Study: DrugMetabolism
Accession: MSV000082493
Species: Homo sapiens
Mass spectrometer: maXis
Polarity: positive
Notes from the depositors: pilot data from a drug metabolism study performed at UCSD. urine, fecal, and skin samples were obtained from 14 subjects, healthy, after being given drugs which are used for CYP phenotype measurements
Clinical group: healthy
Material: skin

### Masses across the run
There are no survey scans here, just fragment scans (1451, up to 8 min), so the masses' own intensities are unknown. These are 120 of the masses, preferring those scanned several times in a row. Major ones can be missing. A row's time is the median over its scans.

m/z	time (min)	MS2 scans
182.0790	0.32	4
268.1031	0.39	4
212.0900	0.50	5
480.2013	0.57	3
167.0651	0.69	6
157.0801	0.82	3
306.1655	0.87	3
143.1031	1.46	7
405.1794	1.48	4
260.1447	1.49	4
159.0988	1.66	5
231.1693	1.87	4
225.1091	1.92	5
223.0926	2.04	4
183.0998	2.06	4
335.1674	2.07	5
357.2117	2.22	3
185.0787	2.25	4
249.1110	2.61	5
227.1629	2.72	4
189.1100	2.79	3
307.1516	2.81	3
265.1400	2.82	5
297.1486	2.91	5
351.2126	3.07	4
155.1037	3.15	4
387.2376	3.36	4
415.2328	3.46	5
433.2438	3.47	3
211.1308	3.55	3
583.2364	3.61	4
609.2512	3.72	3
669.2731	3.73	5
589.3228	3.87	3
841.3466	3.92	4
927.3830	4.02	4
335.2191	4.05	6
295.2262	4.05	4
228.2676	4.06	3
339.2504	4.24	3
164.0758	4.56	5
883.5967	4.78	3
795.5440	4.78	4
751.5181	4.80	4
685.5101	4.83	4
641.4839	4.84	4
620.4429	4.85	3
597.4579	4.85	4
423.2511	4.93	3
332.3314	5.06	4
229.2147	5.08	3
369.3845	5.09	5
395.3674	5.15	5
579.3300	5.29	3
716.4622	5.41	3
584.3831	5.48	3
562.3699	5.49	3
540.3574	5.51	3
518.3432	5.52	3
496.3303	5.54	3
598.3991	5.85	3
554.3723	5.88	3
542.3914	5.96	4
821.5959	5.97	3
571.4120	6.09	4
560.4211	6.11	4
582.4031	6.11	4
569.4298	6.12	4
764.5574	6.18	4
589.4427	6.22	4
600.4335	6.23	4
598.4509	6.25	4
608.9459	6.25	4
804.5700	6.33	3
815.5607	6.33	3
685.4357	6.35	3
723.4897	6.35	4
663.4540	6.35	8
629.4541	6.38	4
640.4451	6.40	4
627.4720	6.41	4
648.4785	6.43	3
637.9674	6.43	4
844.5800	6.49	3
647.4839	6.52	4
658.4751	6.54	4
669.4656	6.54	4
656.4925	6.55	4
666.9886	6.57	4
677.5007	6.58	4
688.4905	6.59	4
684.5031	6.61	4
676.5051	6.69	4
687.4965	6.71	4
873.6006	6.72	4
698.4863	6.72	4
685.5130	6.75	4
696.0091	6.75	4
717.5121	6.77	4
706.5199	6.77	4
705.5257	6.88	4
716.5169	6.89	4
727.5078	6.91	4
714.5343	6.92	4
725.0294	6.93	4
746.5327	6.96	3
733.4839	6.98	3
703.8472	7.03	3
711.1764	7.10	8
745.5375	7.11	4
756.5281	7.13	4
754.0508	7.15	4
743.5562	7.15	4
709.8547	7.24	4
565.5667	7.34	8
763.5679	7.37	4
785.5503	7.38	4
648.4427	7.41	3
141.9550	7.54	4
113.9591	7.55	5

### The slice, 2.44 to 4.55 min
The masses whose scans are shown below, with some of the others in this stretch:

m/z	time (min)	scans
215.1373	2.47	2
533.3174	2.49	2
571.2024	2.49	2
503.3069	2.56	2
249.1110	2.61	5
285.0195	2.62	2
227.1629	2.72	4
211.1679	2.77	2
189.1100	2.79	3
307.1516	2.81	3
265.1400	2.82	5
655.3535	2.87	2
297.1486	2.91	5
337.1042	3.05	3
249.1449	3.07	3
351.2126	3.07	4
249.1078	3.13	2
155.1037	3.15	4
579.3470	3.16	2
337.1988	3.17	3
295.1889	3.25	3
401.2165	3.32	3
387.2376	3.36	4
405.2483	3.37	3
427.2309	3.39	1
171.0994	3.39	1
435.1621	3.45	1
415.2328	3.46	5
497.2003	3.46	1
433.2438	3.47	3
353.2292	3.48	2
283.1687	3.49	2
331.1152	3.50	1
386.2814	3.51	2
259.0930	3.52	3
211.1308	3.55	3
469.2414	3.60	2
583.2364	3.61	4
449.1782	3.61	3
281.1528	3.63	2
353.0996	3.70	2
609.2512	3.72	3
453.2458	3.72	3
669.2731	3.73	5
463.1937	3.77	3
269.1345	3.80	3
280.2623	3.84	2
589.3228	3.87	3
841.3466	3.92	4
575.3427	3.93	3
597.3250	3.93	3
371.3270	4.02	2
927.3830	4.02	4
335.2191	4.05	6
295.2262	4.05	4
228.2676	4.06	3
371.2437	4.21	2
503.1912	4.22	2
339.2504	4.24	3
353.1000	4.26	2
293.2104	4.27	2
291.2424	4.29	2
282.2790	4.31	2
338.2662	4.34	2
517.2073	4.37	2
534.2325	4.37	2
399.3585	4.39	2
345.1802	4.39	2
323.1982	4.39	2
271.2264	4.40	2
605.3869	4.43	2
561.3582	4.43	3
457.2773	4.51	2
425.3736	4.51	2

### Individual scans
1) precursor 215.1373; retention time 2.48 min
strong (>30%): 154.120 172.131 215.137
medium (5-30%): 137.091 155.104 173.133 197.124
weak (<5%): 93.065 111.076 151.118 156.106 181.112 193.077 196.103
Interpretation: Composition C10H19N2O3+; not identified further. This scan alone may not settle the call.

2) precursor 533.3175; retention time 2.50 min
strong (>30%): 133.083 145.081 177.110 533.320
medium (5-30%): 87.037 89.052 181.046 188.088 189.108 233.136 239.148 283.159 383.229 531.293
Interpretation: Composition C23H49O13+; not identified further. This scan alone may not settle the call. Some main peaks are unassigned, so the spectrum may be mixed.

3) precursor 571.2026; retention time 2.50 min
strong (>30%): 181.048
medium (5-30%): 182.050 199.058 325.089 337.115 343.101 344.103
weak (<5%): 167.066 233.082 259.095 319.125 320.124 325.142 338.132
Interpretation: Likely formula C26H34O14 ([M+H]+, ion C26H35O14+). (p = 0.91).
Assigned peaks: 181.048 C9H9O4+; 199.058 C9H11O5+; 319.125 C10H23O11+; 325.089 C15H17O8+; 337.115 C13H21O10+; 343.101 C15H19O9+

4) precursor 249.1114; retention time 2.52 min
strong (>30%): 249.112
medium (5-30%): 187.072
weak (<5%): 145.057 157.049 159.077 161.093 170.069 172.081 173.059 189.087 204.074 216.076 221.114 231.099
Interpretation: Composition C14H17O4+; not identified further. This scan alone may not settle the call.

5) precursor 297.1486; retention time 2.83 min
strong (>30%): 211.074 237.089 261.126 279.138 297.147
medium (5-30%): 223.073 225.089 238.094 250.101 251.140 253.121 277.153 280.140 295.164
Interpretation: Composition C19H21O3+; not identified further. (p = 1.00).
Assigned peaks: 211.074 C14H11O2+ (loss of C5H10O); 223.073 C15H11O2+ (loss of C4H10O); 225.089 C15H13O2+ (loss of C4H8O); 237.089 C16H13O2+ (loss of C3H8O); 251.140 C18H19O+ (loss of CH2O2); 253.121 C17H17O2+ (loss of C2H4O); 261.126 C19H17O+ (loss of 2 H2O); 279.138 C19H19O2+ (loss of H2O); 297.147 C19H21O3+ precursor

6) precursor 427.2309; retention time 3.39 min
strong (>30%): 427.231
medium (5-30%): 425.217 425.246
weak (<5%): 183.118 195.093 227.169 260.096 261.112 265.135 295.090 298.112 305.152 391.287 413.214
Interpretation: Composition C20H36NaO8+; not identified further. This ion alone may not settle the call.

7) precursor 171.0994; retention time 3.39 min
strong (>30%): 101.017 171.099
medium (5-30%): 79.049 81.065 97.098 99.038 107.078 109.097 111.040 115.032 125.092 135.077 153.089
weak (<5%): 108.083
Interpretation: Best ion formula, uncertain: C9H15O3+. This scan alone may not settle the call.

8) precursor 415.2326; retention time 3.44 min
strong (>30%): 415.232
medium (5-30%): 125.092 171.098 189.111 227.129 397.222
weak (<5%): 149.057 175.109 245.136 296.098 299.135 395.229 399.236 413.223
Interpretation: Composition C21H35O8+; not identified further. This ion alone may not settle the call.

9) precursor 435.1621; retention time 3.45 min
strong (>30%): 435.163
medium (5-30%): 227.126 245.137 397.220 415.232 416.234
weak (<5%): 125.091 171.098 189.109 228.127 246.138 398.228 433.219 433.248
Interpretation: Best ion formula, uncertain: C20H28NaO9+. This scan alone may not settle the call. (p = 0.76).
Assigned peaks: 171.098 C7H16NaO3+; 189.109 C9H17O4+; 435.163 C20H28NaO9+ precursor

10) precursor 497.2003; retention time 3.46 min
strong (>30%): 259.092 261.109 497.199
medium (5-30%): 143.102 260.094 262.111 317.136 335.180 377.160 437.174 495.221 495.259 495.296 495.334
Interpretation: Best ion formula, uncertain: C22H34NaO11+. This scan alone may not settle the call. (p = 0.73).
Assigned peaks: 259.092 C13H16NaO4+; 317.136 C16H22NaO5+; 377.160 C20H25O7+; 437.174 C20H30NaO9+ (loss of C2H4O2); 497.199 C22H34NaO11+ precursor

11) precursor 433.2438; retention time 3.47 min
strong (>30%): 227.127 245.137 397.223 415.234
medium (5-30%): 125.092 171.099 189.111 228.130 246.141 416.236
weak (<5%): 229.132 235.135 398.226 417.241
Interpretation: Best ion formula, uncertain: C21H37O9+.
Assigned peaks: 189.111 C9H17O4+; 227.127 C12H19O4+; 245.137 C12H21O5+; 397.223 C21H33O7+ (loss of 2 H2O); 415.234 C21H35O8+ (loss of H2O)

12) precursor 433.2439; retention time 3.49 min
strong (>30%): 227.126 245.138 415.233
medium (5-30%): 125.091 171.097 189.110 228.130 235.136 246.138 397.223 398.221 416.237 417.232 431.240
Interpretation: Best ion formula, uncertain: C21H37O9+.
Assigned peaks: 189.110 C9H17O4+; 227.126 C12H19O4+; 245.138 C12H21O5+; 397.223 C21H33O7+ (loss of 2 H2O); 415.233 C21H35O8+ (loss of H2O)

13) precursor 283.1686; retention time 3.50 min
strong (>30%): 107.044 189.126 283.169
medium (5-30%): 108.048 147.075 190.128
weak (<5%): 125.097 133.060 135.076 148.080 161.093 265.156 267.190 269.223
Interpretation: Best ion formula, uncertain: C19H23O2+. This scan alone may not settle the call. Some main peaks are unassigned, so the spectrum may be mixed.

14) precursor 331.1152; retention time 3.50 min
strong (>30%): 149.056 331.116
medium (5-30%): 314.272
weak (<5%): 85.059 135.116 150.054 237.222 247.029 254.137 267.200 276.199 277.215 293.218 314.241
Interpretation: Composition C18H19O6+; not identified further. This scan alone may not settle the call.

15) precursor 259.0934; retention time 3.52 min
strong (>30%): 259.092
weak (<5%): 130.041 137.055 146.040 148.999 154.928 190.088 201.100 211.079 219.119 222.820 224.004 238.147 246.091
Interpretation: Best ion formula, uncertain: C13H16NaO4+. This scan alone may not settle the call.

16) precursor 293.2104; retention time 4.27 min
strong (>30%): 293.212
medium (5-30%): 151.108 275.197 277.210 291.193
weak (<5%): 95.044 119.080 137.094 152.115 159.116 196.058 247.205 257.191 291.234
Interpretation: Best ion formula, uncertain: C18H29O3+.

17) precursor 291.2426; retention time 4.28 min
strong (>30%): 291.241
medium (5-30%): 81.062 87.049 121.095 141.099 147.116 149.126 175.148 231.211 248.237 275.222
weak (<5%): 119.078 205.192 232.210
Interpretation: Composition C18H31N2O+; not identified further. This scan alone may not settle the call.

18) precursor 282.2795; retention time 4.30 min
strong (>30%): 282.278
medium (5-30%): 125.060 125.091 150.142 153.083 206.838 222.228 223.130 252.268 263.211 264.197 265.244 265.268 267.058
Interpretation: Best ion formula, uncertain: C18H36NO+.

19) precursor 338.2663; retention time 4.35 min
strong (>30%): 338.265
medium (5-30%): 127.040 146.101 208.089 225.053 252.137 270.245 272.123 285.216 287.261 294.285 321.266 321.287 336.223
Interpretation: Best ion formula, uncertain: C18H37NNaO3+. This ion alone may not settle the call.

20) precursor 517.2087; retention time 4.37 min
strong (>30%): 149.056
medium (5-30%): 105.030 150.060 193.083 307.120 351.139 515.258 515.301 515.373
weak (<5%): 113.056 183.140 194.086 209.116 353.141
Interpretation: Best ion formula, uncertain: C27H33O10+. Some main peaks are unassigned, so the spectrum may be mixed.

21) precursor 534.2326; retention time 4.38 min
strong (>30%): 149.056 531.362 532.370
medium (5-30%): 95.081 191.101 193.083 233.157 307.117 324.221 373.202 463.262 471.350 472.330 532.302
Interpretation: Composition C27H36NO10+; not identified further. This scan alone may not settle the call.

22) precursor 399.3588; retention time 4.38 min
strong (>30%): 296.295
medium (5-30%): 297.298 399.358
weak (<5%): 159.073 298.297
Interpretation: Likely pendecamaine, CCCCCCCCCCCCCCCC(=O)NCCC[N+](C)(C)CC(=O)[O-] or a close isomer (C23H46N2O3, [M+H]+). (p = 0.80). Likely class: Carboxylic acids and derivatives.
Assigned peaks: 296.295 C19H38NO+; 399.358 C23H47N2O3+ precursor

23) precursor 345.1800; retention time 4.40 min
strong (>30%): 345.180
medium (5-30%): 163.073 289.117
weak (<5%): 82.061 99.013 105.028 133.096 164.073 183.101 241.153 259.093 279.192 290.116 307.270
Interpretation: Likely formula C19H24N2O4 ([M+H]+, ion C19H25N2O4+). This scan alone may not settle the call. (p = 0.73).
Assigned peaks: 105.028 C2H5N2O3+; 133.096 C5H13N2O2+; 163.073 C10H11O2+; 183.101 C10H15O3+; 241.153 C12H21N2O3+; 259.093 C15H15O4+ (loss of C4H10N2); 289.117 C15H17N2O4+ (loss of C4H8); 345.180 C19H25N2O4+ precursor

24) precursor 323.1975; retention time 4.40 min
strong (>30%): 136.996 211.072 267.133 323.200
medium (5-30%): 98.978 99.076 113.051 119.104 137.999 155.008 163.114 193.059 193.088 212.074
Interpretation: Best ion formula, uncertain: C15H32O5P+. This scan alone may not settle the call. Some main peaks are unassigned, so the spectrum may be mixed.

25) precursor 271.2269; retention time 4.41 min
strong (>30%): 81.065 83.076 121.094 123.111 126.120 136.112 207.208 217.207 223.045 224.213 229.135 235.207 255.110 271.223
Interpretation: Best ion formula, uncertain: C16H31O3+.

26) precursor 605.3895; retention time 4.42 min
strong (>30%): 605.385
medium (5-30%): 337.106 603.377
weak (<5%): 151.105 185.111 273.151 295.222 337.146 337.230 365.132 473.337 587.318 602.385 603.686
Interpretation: Best ion formula, uncertain: C29H58NaO11+. This ion alone may not settle the call.

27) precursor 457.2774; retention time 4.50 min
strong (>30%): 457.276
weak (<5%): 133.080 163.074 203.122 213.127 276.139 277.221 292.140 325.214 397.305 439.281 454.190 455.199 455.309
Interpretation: Best ion formula, uncertain: C22H42NaO8+. This ion alone may not settle the call.

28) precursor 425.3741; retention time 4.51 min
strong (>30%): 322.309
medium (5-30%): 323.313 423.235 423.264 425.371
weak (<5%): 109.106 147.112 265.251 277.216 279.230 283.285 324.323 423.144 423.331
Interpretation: Tentatively CCCCCCCCC=CCCCCCCCC(=O)NCCC[N+](C)(C)CC(=O)[O-] or a related isomer (C25H48N2O3, [M+H]+). (p = 0.68).
Assigned peaks: 322.309 C21H40NO+; 425.371 C25H49N2O3+ precursor

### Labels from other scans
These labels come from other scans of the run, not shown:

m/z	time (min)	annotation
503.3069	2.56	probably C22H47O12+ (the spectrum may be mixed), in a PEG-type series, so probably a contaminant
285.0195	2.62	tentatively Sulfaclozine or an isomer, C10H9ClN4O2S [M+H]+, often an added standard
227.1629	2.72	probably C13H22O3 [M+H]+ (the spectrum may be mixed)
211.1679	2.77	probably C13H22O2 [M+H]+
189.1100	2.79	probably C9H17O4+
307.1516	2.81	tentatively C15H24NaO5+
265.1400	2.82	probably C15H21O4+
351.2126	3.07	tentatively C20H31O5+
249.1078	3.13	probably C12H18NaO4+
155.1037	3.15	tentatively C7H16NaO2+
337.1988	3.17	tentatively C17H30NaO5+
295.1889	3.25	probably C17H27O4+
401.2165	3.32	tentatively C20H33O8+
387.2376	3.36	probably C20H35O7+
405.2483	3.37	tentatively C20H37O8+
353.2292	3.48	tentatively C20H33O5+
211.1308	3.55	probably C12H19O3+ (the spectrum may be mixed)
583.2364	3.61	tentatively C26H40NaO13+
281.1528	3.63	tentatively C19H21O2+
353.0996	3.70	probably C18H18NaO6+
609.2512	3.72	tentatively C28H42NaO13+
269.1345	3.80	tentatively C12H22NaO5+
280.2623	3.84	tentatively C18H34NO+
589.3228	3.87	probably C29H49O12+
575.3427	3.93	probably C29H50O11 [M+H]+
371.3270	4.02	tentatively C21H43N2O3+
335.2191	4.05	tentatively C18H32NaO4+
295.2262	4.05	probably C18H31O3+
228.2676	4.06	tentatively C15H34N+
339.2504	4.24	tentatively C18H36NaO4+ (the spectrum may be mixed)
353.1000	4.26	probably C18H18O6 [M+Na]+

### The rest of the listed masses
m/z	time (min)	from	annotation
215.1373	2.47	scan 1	probably C10H19N2O3+
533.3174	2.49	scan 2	probably C23H49O13+ (the spectrum may be mixed), in a PEG-type series, so probably a contaminant
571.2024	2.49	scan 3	probably C26H34O14 [M+H]+
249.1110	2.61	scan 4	probably C14H17O4+
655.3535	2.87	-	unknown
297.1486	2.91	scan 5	C19H21O3+
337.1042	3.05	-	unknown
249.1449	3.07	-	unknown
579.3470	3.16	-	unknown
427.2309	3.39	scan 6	probably C20H36NaO8+
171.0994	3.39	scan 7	tentatively C9H15O3+
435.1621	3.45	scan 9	tentatively C20H28NaO9+
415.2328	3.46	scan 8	probably C21H35O8+
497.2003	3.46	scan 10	tentatively C22H34NaO11+
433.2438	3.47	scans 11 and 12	tentatively C21H37O9+
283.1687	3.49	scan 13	tentatively C19H23O2+ (the spectrum may be mixed)
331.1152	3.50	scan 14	probably C18H19O6+
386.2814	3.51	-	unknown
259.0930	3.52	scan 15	tentatively C13H16NaO4+
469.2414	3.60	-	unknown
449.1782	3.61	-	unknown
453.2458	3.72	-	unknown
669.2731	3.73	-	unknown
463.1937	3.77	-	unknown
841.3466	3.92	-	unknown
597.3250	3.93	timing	probably [M+Na]+ of the molecule that gives 575.3427 (C29H50O11)
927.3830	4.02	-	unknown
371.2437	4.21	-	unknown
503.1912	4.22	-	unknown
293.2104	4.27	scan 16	tentatively C18H29O3+
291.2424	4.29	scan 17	probably C18H31N2O+
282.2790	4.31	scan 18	tentatively C18H36NO+
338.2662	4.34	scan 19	tentatively C18H37NNaO3+
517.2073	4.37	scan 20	tentatively C27H33O10+ (the spectrum may be mixed)
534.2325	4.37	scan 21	probably C27H36NO10+
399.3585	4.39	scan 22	likely pendecamaine or an isomer, C23H46N2O3 [M+H]+, usually a lab contaminant
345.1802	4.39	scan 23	probably C19H24N2O4 [M+H]+
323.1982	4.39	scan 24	tentatively C15H32O5P+ (the spectrum may be mixed)
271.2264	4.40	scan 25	tentatively C16H31O3+
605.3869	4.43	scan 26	tentatively C29H58NaO11+
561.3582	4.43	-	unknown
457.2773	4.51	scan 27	tentatively C22H42NaO8+
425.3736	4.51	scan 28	tentatively CCCCCCCCC=CCCCCCCCC(=O)NCCC[N+](C)(C)CC(=O)[O-] or an isomer, C25H48N2O3 [M+H]+, usually a lab contaminant

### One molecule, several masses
- At 3.93 min, 2 masses probably come from one molecule, C29H50O11: 575.3427 [M+H]+ and 597.3250 [M+Na]+.